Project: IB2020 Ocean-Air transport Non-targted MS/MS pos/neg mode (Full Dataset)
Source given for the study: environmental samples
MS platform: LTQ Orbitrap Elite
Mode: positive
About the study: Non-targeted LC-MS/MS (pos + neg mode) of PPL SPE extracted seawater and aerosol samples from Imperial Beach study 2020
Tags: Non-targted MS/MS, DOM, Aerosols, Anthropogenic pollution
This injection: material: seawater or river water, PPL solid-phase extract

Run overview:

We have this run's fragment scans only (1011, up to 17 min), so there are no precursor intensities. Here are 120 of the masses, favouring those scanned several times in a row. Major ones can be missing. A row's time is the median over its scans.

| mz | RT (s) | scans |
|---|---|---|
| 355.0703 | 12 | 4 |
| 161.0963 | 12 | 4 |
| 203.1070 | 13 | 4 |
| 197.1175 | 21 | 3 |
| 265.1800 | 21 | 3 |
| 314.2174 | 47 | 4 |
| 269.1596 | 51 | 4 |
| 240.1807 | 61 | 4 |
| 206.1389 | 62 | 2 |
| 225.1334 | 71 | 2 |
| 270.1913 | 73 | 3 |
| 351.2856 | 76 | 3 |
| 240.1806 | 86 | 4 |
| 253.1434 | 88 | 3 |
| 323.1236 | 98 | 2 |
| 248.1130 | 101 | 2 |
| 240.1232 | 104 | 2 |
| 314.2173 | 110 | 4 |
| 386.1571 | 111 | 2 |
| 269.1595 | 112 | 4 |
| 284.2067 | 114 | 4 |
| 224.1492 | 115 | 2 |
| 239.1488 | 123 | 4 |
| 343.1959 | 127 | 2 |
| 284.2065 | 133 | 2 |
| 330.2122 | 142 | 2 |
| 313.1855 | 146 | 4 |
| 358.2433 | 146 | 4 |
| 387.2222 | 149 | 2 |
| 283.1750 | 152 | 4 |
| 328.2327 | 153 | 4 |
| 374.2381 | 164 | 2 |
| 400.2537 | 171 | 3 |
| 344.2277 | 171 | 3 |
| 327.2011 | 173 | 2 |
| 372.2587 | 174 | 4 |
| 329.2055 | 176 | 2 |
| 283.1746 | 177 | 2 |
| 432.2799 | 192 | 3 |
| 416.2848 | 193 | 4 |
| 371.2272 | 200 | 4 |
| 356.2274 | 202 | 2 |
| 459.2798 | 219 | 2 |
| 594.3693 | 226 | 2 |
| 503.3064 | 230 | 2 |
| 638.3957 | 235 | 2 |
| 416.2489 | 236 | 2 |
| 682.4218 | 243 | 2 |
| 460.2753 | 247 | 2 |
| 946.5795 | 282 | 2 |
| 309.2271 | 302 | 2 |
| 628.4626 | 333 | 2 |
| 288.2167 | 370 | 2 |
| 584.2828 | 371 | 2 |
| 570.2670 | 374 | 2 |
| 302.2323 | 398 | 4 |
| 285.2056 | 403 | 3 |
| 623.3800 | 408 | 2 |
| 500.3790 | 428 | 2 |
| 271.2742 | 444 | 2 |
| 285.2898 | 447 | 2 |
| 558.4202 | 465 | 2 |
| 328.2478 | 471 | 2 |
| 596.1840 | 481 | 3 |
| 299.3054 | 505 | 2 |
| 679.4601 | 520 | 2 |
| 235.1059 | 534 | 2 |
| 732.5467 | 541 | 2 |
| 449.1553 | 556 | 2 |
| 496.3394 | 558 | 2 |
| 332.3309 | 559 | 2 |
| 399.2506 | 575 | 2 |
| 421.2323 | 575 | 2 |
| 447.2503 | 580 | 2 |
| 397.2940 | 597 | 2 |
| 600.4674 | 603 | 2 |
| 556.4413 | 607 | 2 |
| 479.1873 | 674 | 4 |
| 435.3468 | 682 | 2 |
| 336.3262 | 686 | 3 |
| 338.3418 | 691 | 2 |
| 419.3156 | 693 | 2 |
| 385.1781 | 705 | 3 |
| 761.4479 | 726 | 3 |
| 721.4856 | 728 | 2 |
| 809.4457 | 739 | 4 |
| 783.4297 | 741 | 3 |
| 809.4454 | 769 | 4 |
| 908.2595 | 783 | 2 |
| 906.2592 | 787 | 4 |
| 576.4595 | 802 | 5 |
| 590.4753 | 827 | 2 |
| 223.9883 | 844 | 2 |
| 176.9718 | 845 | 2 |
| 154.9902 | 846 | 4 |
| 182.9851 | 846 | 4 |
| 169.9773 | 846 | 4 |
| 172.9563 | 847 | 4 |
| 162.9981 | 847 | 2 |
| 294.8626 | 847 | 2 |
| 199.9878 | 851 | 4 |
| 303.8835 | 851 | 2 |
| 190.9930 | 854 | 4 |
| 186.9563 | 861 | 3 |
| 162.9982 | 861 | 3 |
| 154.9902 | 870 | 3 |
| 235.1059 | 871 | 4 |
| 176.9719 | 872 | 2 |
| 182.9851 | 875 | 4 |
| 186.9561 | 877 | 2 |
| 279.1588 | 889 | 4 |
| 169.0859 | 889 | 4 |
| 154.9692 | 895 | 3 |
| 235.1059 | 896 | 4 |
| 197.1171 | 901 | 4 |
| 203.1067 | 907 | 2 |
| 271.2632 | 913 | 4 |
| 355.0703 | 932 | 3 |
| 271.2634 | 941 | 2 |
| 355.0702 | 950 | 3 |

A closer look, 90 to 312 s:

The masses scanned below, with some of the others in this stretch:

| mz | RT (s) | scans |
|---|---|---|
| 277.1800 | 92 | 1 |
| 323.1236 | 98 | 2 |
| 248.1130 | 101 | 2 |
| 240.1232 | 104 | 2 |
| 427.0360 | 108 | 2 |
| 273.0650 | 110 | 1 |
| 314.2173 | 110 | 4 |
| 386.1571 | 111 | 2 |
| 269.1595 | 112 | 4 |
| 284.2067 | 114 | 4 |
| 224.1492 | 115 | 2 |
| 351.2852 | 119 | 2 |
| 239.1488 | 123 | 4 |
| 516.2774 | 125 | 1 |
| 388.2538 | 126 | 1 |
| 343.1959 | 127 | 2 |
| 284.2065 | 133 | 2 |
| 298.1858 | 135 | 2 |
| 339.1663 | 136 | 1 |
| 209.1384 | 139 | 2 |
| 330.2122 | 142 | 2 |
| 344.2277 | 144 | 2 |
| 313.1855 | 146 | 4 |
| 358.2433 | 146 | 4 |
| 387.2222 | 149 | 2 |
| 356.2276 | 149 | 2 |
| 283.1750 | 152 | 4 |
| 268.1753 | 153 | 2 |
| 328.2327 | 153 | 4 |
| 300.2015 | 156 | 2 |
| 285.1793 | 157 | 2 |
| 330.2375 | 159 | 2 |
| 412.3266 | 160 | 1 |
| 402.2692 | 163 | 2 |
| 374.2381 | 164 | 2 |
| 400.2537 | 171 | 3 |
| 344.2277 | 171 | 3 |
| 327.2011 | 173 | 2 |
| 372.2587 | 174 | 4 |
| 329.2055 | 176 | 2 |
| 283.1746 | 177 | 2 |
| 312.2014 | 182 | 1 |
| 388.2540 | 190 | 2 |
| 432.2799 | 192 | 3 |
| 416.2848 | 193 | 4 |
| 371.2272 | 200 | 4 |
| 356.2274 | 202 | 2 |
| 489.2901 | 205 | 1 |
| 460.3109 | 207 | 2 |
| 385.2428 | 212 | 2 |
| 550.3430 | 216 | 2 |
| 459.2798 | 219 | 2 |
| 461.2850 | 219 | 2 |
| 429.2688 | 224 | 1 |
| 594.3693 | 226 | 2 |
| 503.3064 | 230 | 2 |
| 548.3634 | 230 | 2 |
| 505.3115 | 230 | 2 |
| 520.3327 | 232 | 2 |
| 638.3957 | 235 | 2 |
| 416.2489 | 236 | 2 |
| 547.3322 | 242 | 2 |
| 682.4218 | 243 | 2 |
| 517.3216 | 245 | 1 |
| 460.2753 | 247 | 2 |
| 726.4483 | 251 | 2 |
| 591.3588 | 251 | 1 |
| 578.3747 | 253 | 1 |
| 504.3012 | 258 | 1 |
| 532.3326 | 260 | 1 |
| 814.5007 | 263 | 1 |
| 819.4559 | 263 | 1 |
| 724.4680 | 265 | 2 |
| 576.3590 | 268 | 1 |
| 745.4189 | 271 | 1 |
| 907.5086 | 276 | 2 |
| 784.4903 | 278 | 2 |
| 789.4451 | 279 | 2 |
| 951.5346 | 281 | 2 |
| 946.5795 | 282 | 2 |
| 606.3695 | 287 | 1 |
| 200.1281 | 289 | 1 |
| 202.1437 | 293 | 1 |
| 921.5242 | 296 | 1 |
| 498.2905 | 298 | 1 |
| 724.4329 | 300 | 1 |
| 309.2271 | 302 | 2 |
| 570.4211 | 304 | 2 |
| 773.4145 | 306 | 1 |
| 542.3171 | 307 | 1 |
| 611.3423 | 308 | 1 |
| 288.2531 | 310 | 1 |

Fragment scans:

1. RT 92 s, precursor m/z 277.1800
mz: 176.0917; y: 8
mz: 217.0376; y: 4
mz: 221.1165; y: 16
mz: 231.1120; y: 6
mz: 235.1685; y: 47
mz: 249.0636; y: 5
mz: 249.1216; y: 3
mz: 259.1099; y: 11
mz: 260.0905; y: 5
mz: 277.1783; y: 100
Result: Ion formula probably C17H25O3+.
Annotated peaks:
221.1165 C13H17O3+ (loss of C4H8)
235.1685 C15H23O2+ (loss of C2H2O)
277.1783 C17H25O3+ (precursor)

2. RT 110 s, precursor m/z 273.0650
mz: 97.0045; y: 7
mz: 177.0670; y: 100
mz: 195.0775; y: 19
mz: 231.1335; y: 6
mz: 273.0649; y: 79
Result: Candidate ion formulas, none certain: C8H19O6P2+, score 0.83; C14H15ClNaO2+, score 0.10. If right, neutral C8H18O6P2, [M+H]+. Assuming C8H19O6P2+: assigned product ions: 177.0670 C7H14O3P+, 97.0045 CH6O3P+. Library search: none.

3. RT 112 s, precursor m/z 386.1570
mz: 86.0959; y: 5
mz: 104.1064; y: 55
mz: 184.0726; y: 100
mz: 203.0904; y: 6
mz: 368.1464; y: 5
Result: A weak lead: LPC 6:1;O2, C14H28NO9P, [M+H]+.
Annotated peaks:
86.0959 C5H12N+
104.1064 C5H14NO+
184.0726 C5H15NO4P+
203.0904 C9H15O5+
368.1464 C14H27NO8P+ (loss of H2O)

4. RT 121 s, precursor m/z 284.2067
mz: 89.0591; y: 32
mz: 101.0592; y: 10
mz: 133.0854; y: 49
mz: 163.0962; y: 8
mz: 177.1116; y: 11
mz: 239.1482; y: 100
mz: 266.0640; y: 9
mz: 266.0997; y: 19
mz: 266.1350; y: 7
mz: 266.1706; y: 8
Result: Ion formula probably C12H30NO6+.
Annotated peaks:
89.0591 C4H9O2+
101.0592 C5H9O2+
133.0854 C6H13O3+
239.1482 C10H23O6+ (loss of C2H7N)

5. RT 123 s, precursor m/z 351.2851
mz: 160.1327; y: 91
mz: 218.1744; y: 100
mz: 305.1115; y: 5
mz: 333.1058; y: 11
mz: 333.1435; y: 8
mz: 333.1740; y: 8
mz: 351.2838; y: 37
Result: Low-mass fragments fit 160.1327 C8H18NO2+. Candidate ion formulas, none certain: C17H39N2O5+, score 0.11. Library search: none.

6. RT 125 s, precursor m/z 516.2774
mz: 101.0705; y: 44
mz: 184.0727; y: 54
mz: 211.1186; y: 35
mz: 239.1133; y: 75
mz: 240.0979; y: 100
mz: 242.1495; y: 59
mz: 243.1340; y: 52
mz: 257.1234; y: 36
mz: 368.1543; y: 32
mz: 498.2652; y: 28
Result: Mass differences fit H2O to 498.2652. Low-mass fragments fit 101.0705 C4H9N2O+. Formula: undetermined. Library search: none.

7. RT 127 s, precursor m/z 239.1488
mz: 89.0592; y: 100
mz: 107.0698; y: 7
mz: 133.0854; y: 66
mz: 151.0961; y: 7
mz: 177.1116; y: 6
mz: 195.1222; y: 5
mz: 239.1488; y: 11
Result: [M+H]+ of C10H22O6; best candidate, uncertain: pentaethylene glycol, OCCOCCOCCOCCOCCO. Likely class: Organooxygen compounds.
Annotated peaks:
89.0592 C4H9O2+
107.0698 C4H11O3+
133.0854 C6H13O3+
151.0961 C6H15O4+ (loss of C4H8O2)
177.1116 C8H17O4+ (loss of C2H6O2)
195.1222 C8H19O5+ (loss of C2H4O)
239.1488 C10H23O6+ (precursor)
Chance of each structure for C10H22O6 [M+H]+:
pentaethylene glycol, OCCOCCOCCOCCOCCO (61%)
not listed (39%)

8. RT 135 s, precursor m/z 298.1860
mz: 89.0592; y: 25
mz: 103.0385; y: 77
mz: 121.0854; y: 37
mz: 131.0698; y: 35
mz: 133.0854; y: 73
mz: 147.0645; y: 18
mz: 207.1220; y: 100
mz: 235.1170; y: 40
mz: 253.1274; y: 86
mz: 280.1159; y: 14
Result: Likely formula C12H24O7 ([M+NH4]+, ion C12H28NO7+).
Annotated peaks:
89.0592 C4H9O2+
103.0385 C4H7O3+
121.0854 C5H13O3+
131.0698 C6H11O3+
133.0854 C6H13O3+
147.0645 C6H11O4+
207.1220 C9H19O5+ (loss of C3H9NO2)
235.1170 C10H19O6+
253.1274 C10H21O7+ (loss of C2H7N)
Chance of each structure for C12H24O7 [M+NH4]+:
CCOC(=O)COCCOCCOCCOCCO (26%)
not listed (74%)

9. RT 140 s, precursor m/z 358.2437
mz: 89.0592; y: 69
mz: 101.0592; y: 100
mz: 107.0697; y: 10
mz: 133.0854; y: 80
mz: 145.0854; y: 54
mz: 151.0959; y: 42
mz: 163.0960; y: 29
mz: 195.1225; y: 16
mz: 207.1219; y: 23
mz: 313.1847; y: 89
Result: Likely formula C15H32O8 ([M+NH4]+, ion C15H36NO8+).
Annotated peaks:
89.0592 C4H9O2+
101.0592 C5H9O2+
107.0697 C4H11O3+
133.0854 C6H13O3+
145.0854 C7H13O3+
151.0959 C6H15O4+
163.0960 C7H15O4+
195.1225 C8H19O5+
313.1847 C13H29O8+ (loss of C2H7N)

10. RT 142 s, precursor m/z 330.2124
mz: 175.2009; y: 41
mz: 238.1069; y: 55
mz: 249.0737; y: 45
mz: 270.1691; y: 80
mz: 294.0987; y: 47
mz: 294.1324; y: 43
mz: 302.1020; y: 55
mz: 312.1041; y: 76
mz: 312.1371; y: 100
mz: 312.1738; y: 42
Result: Ion formula probably C13H32NO8+. This ion alone may not settle the call.

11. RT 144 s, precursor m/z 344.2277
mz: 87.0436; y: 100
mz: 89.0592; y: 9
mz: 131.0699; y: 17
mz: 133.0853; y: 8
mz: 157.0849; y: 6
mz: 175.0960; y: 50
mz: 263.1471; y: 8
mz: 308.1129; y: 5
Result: [M+NH4]+ of C14H30O8, probably heptaethylene glycol, OCCOCCOCCOCCOCCOCCOCCO. Likely class: Organooxygen compounds.
Annotated peaks:
87.0436 C4H7O2+
89.0592 C4H9O2+
131.0699 C6H11O3+
133.0853 C6H13O3+
157.0849 C8H13O3+
175.0960 C8H15O4+
263.1471 C12H23O6+
Chance of each structure for C14H30O8 [M+NH4]+:
heptaethylene glycol, OCCOCCOCCOCCOCCOCCOCCO (80%)
not listed (20%)

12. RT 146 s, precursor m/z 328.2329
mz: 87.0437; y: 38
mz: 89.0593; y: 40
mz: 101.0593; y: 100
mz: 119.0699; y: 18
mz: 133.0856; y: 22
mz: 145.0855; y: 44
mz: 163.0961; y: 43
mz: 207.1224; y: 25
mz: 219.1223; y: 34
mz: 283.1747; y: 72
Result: Likely formula C14H30O7 ([M+NH4]+, ion C14H34NO7+).
Annotated peaks:
87.0437 C4H7O2+
89.0593 C4H9O2+
101.0593 C5H9O2+
119.0699 C5H11O3+
133.0856 C6H13O3+
145.0855 C7H13O3+
163.0961 C7H15O4+
283.1747 C12H27O7+ (loss of C2H7N)

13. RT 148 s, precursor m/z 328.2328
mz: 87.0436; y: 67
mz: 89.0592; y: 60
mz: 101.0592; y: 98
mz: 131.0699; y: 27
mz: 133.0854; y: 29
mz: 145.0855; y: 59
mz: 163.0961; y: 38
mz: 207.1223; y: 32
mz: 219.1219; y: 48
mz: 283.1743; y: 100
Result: Likely formula C14H30O7 ([M+NH4]+, ion C14H34NO7+).
Annotated peaks:
87.0436 C4H7O2+
89.0592 C4H9O2+
101.0592 C5H9O2+
131.0699 C6H11O3+
133.0854 C6H13O3+
145.0855 C7H13O3+
163.0961 C7H15O4+
283.1743 C12H27O7+ (loss of C2H7N)

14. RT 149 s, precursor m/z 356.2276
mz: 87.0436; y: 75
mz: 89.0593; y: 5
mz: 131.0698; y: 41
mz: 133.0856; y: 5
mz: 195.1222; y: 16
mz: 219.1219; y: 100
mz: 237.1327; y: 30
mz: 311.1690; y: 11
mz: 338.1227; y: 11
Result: Likely formula C15H30O8 ([M+NH4]+, ion C15H34NO8+).
Annotated peaks:
87.0436 C4H7O2+
89.0593 C4H9O2+
131.0698 C6H11O3+
133.0856 C6H13O3+
195.1222 C8H19O5+
237.1327 C10H21O6+
311.1690 C13H27O8+ (loss of C2H7N)
Chance of each structure for C15H30O8 [M+NH4]+:
COCCOCCOCCOCCOCCOCCC(=O)OC (16%)
not listed (84%)

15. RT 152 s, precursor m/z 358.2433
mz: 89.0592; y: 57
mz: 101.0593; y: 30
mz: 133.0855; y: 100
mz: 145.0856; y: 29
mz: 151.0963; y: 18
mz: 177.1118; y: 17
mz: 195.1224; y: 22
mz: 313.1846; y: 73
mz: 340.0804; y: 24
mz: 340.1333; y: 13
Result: Likely formula C15H32O8 ([M+NH4]+, ion C15H36NO8+).
Annotated peaks:
89.0592 C4H9O2+
101.0593 C5H9O2+
133.0855 C6H13O3+
145.0856 C7H13O3+
151.0963 C6H15O4+
177.1118 C8H17O4+
195.1224 C8H19O5+
313.1846 C13H29O8+ (loss of C2H7N)

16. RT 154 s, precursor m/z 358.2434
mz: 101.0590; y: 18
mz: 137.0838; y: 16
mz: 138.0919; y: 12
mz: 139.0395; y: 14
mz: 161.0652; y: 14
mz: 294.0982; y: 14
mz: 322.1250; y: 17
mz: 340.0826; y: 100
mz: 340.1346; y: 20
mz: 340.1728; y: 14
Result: Ion formula probably C15H36NO8+. This scan alone may not settle the call.

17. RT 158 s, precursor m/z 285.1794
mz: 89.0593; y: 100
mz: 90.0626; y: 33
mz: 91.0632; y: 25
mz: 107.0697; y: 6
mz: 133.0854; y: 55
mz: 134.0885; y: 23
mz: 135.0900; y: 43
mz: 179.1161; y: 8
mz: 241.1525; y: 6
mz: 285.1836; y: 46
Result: Low-mass fragments fit 133.0854 C6H13O3+, 107.0697 C4H11O3+, 89.0593 C4H9O2+. Possible markers: 133.0854 (polyethylene glycol unit), 89.0593 (polyethylene glycol unit). Formula: undetermined. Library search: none.

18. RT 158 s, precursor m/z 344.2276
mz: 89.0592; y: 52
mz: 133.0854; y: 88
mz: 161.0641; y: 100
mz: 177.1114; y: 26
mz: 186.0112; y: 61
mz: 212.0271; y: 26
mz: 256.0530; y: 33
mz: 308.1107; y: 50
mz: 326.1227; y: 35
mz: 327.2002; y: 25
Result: Ion formula probably C14H34NO8+.

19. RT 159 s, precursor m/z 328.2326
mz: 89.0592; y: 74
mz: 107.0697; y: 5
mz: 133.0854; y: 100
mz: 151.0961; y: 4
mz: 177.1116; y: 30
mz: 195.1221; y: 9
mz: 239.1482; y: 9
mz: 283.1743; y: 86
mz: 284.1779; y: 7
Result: [M+NH4]+ of C14H30O7; best candidate, uncertain: CCOCCOCCOCCOCCOCCOCCO.
Annotated peaks:
89.0592 C4H9O2+
107.0697 C4H11O3+
133.0854 C6H13O3+
151.0961 C6H15O4+
177.1116 C8H17O4+
195.1221 C8H19O5+
239.1482 C10H23O6+ (loss of C4H11NO)
283.1743 C12H27O7+ (loss of C2H7N)
Chance of each structure for C14H30O7 [M+NH4]+:
CCOCCOCCOCCOCCOCCOCCO (63%)
not listed (37%)

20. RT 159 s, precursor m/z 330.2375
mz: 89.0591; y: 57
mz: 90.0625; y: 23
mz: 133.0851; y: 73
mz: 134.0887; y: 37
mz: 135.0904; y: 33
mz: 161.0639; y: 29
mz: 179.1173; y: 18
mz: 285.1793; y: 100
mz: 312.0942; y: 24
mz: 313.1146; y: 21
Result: Mass differences fit C2H7N to 285.1793. Low-mass fragments fit 133.0851 C6H13O3+, 89.0591 C4H9O2+. Possible markers: 133.0851 (polyethylene glycol unit), 89.0591 (polyethylene glycol unit). Formula: undetermined. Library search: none.

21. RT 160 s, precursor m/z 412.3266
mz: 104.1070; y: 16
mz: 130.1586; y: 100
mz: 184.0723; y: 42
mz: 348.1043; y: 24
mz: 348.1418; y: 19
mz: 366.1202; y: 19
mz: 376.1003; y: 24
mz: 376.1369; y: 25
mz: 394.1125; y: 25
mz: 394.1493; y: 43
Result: Low-mass fragments fit 130.1586 C8H20N+, 104.1070 C5H14NO+. Possible markers: 104.1070 (choline). Formula: undetermined. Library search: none.

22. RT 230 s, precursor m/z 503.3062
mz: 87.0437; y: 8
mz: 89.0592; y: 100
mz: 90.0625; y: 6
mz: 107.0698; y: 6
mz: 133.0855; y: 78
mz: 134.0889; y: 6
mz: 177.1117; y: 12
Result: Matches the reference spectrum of undecaethylene glycol. Formula C22H46O12, ion [M+H]+, structure OCCOCCOCCOCCOCCOCCOCCOCCOCCOCCOCCO.
Annotated peaks:
87.0437 C4H7O2+
89.0592 C4H9O2+
107.0698 C4H11O3+
133.0855 C6H13O3+
177.1117 C8H17O4+

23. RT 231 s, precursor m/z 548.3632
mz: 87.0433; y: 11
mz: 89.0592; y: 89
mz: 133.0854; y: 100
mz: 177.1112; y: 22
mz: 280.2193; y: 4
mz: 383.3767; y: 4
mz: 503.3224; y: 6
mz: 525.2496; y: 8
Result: Likely formula C24H50O12 ([M+NH4]+, ion C24H54NO12+). Likely class: Organooxygen compounds.
Annotated peaks:
87.0433 C4H7O2+
89.0592 C4H9O2+
133.0854 C6H13O3+
177.1112 C8H17O4+
Chance of each structure for C24H50O12 [M+NH4]+:
CCOCCOCCOCCOCCOCCOCCOCCOCCOCCOCCOCCO (in silico) (13%)
not listed (87%)

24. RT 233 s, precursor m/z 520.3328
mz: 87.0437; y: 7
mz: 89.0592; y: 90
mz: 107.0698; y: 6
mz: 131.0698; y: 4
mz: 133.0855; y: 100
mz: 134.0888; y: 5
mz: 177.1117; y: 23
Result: Appears at about the same time as scan 22, and the two masses fit one molecule, C22H46O12, as [M+H]+ there and [M+NH4]+ here. Putatively undecaethylene glycol (C22H46O12, [M+NH4]+): C(COCCOCCOCCOCCOCCOCCOCCOCCO)OCCOCCO No standard was run, so an isomer is possible.
Annotated peaks:
87.0437 C4H7O2+
89.0592 C4H9O2+
131.0698 C6H11O3+
133.0855 C6H13O3+
177.1117 C8H17O4+

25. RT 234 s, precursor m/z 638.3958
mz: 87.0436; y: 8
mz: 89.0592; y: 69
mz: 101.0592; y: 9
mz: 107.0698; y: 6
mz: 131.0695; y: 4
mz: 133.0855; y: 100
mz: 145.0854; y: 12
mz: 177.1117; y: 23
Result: Likely formula C27H56O15 ([M+NH4]+, ion C27H60NO15+).
Annotated peaks:
87.0436 C4H7O2+
89.0592 C4H9O2+
101.0592 C5H9O2+
107.0698 C4H11O3+
131.0695 C6H11O3+
133.0855 C6H13O3+
145.0854 C7H13O3+
177.1117 C8H17O4+
Chance of each structure for C27H56O15 [M+NH4]+:
OCCOCCOCCOCCOCCOCCOCCOCCOCCOCCOCCOCOCCOCCO (11%)
OCCOCCOCCOCCOCCOCCOCC(O)COCCOCCOCCOCCOCCOCCO (in silico) (10%)
not listed (79%)

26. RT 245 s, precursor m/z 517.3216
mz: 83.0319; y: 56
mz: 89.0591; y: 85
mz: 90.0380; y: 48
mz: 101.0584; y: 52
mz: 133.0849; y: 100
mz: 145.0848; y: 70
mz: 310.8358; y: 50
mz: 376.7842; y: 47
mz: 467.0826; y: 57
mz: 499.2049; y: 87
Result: Ion formula probably C23H49O12+.

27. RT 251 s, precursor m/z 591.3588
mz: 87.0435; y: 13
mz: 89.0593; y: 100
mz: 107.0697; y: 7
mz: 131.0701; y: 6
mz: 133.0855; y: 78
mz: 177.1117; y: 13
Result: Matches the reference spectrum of HO-PEG13-OH. Formula C26H54O14, ion [M+H]+, structure C(COCCOCCOCCOCCOCCOCCOCCOCCOCCOCCO)OCCOCCO.
Annotated peaks:
87.0435 C4H7O2+
89.0593 C4H9O2+
131.0701 C6H11O3+
133.0855 C6H13O3+
177.1117 C8H17O4+

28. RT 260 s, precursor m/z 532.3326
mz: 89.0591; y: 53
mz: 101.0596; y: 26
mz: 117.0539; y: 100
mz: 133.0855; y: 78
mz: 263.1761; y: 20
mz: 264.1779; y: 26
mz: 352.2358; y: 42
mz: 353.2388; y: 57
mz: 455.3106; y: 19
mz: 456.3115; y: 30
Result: The ion is C23H50NO12+.
Annotated peaks:
89.0591 C4H9O2+
101.0596 C5H9O2+
117.0539 C5H9O3+
133.0855 C6H13O3+

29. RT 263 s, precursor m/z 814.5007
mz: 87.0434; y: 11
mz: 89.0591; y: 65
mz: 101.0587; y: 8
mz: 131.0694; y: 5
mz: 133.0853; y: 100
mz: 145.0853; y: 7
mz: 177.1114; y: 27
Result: Likely formula C35H72O19 ([M+NH4]+, ion C35H76NO19+).
Annotated peaks:
87.0434 C4H7O2+
89.0591 C4H9O2+
101.0587 C5H9O2+
131.0694 C6H11O3+
133.0853 C6H13O3+
145.0853 C7H13O3+
177.1114 C8H17O4+
Chance of each structure for C35H72O19 [M+NH4]+:
OCCOCCOCCOCCOCCOCCOCCOCCOCCOCCOCCOCCOCCOCCOCCOCCOCC(O)CO (in silico) (8%)
OCCOCCOCCOCCOCC(COCCOCCOCCO)(COCCOCCOCCOCCO)COCCOCCOCCOCCO (5%)
not listed (87%)

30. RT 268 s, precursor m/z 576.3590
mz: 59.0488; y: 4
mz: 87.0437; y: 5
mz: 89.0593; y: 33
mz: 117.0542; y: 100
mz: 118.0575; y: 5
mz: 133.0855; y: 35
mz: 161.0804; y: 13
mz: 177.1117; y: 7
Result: Likely formula C25H50O13 ([M+NH4]+, ion C25H54NO13+).
Annotated peaks:
59.0488 C3H7O+
87.0437 C4H7O2+
89.0593 C4H9O2+
117.0542 C5H9O3+
133.0855 C6H13O3+
161.0804 C7H13O4+
177.1117 C8H17O4+
Chance of each structure for C25H50O13 [M+NH4]+:
CCOCCOCCOCCOCCOCCOCCOCCOCCOCCOCCOCC(=O)OC (29%)
CCOC(=O)CCOCCOCCOCCOCCOCCOCCOCCOCCOCCOCCO (6%)
not listed (65%)

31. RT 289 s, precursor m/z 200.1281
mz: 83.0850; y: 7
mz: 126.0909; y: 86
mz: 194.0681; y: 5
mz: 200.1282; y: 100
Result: The ion is C10H18NO3+.
Annotated peaks:
83.0850 C6H11+
126.0909 C7H12NO+ (loss of C3H6O2)
200.1282 C10H18NO3+ (precursor)

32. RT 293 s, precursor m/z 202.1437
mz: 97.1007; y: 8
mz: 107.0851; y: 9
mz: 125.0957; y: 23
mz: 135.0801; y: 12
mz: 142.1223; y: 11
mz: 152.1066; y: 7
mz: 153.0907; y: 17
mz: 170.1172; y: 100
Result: Likely formula C10H19NO3 ([M+H]+, ion C10H20NO3+). Likely class: Fatty Acyls.
Annotated peaks:
97.1007 C7H13+
107.0851 C8H11+
125.0957 C8H13O+ (loss of C2H7NO2)
135.0801 C9H11O+
142.1223 C8H16NO+ (loss of C2H4O2)
152.1066 C9H14NO+
153.0907 C9H13O2+
170.1172 C9H16NO2+ (loss of CH4O)
Chance of each structure for C10H19NO3 [M+H]+:
methyl 9-amino-9-oxononanoate, COC(=O)CCCCCCCC(N)=O (42%)
10-amino-10-oxodecanoic acid, NC(=O)CCCCCCCCC(=O)O (3%)
8-amino-3,6-dimethyl-8-oxooctanoic acid, CC(CCC(C)CC(=O)O)CC(N)=O (3%)
not listed (52%)

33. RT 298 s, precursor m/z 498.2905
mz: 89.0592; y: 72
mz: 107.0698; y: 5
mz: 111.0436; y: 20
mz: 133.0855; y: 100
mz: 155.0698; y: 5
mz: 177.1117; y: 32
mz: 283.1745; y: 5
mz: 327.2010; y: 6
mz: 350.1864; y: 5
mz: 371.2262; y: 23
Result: Ion formula probably C22H44NO11+. This ion alone may not settle the call.
Annotated peaks:
89.0592 C4H9O2+
107.0698 C4H11O3+
111.0436 C6H7O2+
133.0855 C6H13O3+
155.0698 C8H11O3+
177.1117 C8H17O4+
283.1745 C12H27O7+
327.2010 C14H31O8+
371.2262 C16H35O9+

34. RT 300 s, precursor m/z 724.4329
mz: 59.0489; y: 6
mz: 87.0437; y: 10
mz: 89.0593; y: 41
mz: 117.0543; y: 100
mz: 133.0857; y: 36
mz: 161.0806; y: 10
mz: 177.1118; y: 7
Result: Likely formula C31H62O17 ([M+NH4]+, ion C31H66NO17+).
Annotated peaks:
59.0489 C3H7O+
87.0437 C4H7O2+
89.0593 C4H9O2+
117.0543 C5H9O3+
133.0857 C6H13O3+
161.0806 C7H13O4+
177.1118 C8H17O4+
Chance of each structure for C31H62O17 [M+NH4]+:
COC(=O)COCCOCCOCCOCCOCCOCCOCCOCCOCCOCCOCCOCCOCCOCCO (44%)
O=C(O)CCOCCOCCOCCOCCOCCOCCOCCOCCOCCOCCOCCOCCOCCOCCO (9%)
not listed (47%)

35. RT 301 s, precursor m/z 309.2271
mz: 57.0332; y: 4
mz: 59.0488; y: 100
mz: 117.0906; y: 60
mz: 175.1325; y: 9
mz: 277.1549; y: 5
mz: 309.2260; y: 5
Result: Likely formula C15H32O6 ([M+H]+, ion C15H33O6+). Likely class: Organooxygen compounds.
Annotated peaks:
57.0332 C3H5O+
59.0488 C3H7O+
117.0906 C6H13O2+
175.1325 C9H19O3+
309.2260 C15H33O6+ (precursor)

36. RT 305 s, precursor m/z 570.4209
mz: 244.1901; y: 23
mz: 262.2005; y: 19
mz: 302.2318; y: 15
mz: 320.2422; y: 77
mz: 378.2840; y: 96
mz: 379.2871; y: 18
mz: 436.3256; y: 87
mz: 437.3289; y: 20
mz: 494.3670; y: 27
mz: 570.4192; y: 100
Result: Likely formula C28H59NO10 ([M+H]+, ion C28H60NO10+).
Annotated peaks:
244.1901 C13H26NO3+
262.2005 C13H28NO4+
302.2318 C16H32NO4+
320.2422 C16H34NO5+
378.2840 C19H40NO6+
436.3256 C22H46NO7+
494.3670 C25H52NO8+ (loss of C3H8O2)
570.4192 C28H60NO10+ (precursor)

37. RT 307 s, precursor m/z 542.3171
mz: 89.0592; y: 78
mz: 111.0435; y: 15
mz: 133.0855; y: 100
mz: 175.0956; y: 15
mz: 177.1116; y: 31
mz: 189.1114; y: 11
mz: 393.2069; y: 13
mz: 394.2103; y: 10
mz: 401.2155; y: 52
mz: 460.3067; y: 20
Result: Ion formula probably C24H48NO12+. This ion alone may not settle the call.
Annotated peaks:
89.0592 C4H9O2+
111.0435 C6H7O2+
133.0855 C6H13O3+
175.0956 C8H15O4+
177.1116 C8H17O4+
189.1114 C9H17O4+

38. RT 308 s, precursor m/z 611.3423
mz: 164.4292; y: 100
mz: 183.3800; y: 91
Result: The ion is C33H47N4O7+. This scan alone may not settle the call.

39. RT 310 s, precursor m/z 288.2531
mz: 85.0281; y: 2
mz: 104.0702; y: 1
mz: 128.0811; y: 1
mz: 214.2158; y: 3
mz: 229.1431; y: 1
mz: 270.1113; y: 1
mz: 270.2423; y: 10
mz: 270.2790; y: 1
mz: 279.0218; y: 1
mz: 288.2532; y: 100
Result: Likely formula C16H33NO3 ([M+H]+, ion C16H34NO3+).
Annotated peaks:
85.0281 C4H5O2+
104.0702 C4H10NO2+
214.2158 C13H28NO+ (loss of C3H6O2)
270.2423 C16H32NO2+ (loss of H2O)
288.2532 C16H34NO3+ (precursor)

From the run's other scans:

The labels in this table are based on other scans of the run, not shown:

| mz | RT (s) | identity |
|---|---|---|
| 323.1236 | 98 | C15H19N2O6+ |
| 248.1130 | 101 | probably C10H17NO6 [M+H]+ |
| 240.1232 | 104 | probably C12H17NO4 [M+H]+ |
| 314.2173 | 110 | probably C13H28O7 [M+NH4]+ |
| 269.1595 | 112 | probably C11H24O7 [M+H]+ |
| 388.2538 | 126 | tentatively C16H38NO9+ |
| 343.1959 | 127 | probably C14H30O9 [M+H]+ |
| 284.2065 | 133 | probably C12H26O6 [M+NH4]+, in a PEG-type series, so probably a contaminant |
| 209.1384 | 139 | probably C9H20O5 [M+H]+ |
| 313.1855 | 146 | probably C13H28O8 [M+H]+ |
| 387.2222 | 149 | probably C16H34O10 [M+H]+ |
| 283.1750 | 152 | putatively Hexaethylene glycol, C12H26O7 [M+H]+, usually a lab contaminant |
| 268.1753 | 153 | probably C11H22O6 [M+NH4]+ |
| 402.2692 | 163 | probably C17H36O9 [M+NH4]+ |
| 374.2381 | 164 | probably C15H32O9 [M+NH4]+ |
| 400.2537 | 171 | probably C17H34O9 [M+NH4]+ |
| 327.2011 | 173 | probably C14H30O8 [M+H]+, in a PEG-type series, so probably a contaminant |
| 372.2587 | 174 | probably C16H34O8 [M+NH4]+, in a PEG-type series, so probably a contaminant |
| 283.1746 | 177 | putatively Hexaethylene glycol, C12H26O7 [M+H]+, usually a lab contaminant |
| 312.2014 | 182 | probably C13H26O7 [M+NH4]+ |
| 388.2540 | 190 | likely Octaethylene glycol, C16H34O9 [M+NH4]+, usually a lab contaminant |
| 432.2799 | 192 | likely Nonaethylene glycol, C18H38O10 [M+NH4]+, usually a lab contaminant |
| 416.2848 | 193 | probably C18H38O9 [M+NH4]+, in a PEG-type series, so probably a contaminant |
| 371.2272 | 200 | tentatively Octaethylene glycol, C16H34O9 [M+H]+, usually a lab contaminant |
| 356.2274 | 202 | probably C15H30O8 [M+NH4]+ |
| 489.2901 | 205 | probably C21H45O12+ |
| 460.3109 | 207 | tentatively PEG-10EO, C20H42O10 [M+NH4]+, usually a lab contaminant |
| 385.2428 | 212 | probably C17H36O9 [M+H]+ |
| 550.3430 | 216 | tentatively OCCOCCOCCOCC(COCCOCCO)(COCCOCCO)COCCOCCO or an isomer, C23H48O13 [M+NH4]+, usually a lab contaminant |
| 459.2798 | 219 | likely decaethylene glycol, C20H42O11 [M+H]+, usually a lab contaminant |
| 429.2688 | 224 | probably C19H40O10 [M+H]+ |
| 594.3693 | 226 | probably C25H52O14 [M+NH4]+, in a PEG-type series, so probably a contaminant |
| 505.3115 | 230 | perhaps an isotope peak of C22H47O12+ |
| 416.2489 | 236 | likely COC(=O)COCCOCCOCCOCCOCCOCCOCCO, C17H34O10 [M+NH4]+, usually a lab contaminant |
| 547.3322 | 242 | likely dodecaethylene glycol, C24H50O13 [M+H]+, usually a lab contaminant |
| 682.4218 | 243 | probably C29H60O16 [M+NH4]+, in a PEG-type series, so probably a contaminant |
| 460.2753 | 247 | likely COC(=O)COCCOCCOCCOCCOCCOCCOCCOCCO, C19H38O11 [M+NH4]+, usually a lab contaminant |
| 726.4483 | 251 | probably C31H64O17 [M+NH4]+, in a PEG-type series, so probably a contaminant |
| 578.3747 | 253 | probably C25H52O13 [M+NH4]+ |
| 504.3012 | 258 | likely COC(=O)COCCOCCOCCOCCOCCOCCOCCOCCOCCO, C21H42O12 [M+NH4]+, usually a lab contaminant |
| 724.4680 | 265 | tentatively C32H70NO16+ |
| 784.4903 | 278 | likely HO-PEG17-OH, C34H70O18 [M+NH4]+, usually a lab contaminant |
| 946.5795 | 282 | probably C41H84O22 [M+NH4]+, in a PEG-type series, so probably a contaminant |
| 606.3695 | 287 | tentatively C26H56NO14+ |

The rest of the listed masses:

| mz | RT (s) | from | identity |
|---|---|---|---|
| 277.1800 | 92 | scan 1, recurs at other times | tentatively C17H25O3+ (perhaps background, or a peak's tail) |
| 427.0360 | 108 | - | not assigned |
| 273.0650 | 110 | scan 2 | not assigned |
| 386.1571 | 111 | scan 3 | tentatively LPC 6:1;O2, C14H28NO9P [M+H]+ |
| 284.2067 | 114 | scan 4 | tentatively C12H30NO6+ |
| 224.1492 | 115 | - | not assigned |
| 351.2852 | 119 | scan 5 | not assigned |
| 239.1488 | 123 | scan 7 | tentatively pentaethylene glycol, C10H22O6 [M+H]+, usually a lab contaminant |
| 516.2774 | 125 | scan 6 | not assigned |
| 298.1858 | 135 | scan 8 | probably C12H24O7 [M+NH4]+ |
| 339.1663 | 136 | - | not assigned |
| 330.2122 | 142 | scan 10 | tentatively C13H32NO8+ |
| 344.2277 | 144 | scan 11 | likely heptaethylene glycol, C14H30O8 [M+NH4]+, usually a lab contaminant |
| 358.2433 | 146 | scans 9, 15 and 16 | probably C15H32O8 [M+NH4]+ |
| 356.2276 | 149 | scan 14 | probably C15H30O8 [M+NH4]+ |
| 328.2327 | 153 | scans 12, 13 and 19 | tentatively CCOCCOCCOCCOCCOCCOCCO, C14H30O7 [M+NH4]+, usually a lab contaminant |
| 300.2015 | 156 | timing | probably [M+NH4]+ of the molecule that gives 283.1750 (putatively Hexaethylene glycol), usually a lab contaminant |
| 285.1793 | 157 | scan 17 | not assigned |
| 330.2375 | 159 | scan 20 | not assigned |
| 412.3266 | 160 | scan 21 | not assigned |
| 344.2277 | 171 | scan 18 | tentatively C14H34NO8+ |
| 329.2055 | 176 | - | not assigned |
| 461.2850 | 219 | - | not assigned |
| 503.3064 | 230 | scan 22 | putatively undecaethylene glycol, C22H46O12 [M+H]+, usually a lab contaminant |
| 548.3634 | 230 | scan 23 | probably C24H50O12 [M+NH4]+, in a PEG-type series, so probably a contaminant |
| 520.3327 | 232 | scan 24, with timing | probably [M+NH4]+ of the molecule that gives 503.3064 (putatively undecaethylene glycol), usually a lab contaminant |
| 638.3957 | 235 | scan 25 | probably C27H56O15 [M+NH4]+, in a PEG-type series, so probably a contaminant |
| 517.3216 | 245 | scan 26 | tentatively C23H49O12+ |
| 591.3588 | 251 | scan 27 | putatively HO-PEG13-OH, C26H54O14 [M+H]+, usually a lab contaminant |
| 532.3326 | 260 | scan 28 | C23H50NO12+ |
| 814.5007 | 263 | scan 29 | probably C35H72O19 [M+NH4]+, in a PEG-type series, so probably a contaminant |
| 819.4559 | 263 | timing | probably [M+Na]+ of the molecule that gives 814.5007 (C35H72O19), in a PEG-type series, so probably a contaminant |
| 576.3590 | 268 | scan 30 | probably C25H50O13 [M+NH4]+ |
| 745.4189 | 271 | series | probably an ethoxylated polymer, in a series with steps of C2H4O |
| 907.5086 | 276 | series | probably an ethoxylated polymer, in a series with steps of C2H4O |
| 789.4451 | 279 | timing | probably [M+Na]+ of the molecule that gives 784.4903 (likely HO-PEG17-OH), usually a lab contaminant |
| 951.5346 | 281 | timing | probably [M+Na]+ of the molecule that gives 946.5795 (C41H84O22), in a PEG-type series, so probably a contaminant |
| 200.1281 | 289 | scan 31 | C10H18NO3+ |
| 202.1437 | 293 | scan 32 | probably C10H19NO3 [M+H]+ |
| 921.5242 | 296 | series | probably an ethoxylated polymer, in a series with steps of C2H4O |
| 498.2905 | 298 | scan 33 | tentatively C22H44NO11+ |
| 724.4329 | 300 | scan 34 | probably C31H62O17 [M+NH4]+, in a PEG-type series, so probably a contaminant |
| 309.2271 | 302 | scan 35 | probably C15H32O6 [M+H]+ |
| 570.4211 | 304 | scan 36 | probably C28H59NO10 [M+H]+ |
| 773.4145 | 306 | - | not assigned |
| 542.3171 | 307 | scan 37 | tentatively C24H48NO12+ |
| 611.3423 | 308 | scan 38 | probably C33H47N4O7+ |
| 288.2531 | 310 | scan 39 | probably C16H33NO3 [M+H]+ |

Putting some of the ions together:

- At 152 s, 2 masses probably come from one molecule, putatively Hexaethylene glycol (C12H26O7), usually a lab contaminant: 283.1750 [M+H]+ and 300.2015 [M+NH4]+.
- At 230 s, 2 masses probably come from one molecule, putatively undecaethylene glycol (C22H46O12), usually a lab contaminant: 503.3064 [M+H]+ and 520.3327 [M+NH4]+.
- At 263 s, 2 masses probably come from one molecule, C35H72O19, in a PEG-type series, so probably a contaminant: 814.5007 [M+NH4]+ and 819.4559 [M+Na]+.
- At 278 s, 2 masses probably come from one molecule, likely HO-PEG17-OH (C34H70O18), usually a lab contaminant: 784.4903 [M+NH4]+ and 789.4451 [M+Na]+.
- At 282 s, 2 masses probably come from one molecule, C41H84O22, in a PEG-type series, so probably a contaminant: 946.5795 [M+NH4]+ and 951.5346 [M+Na]+.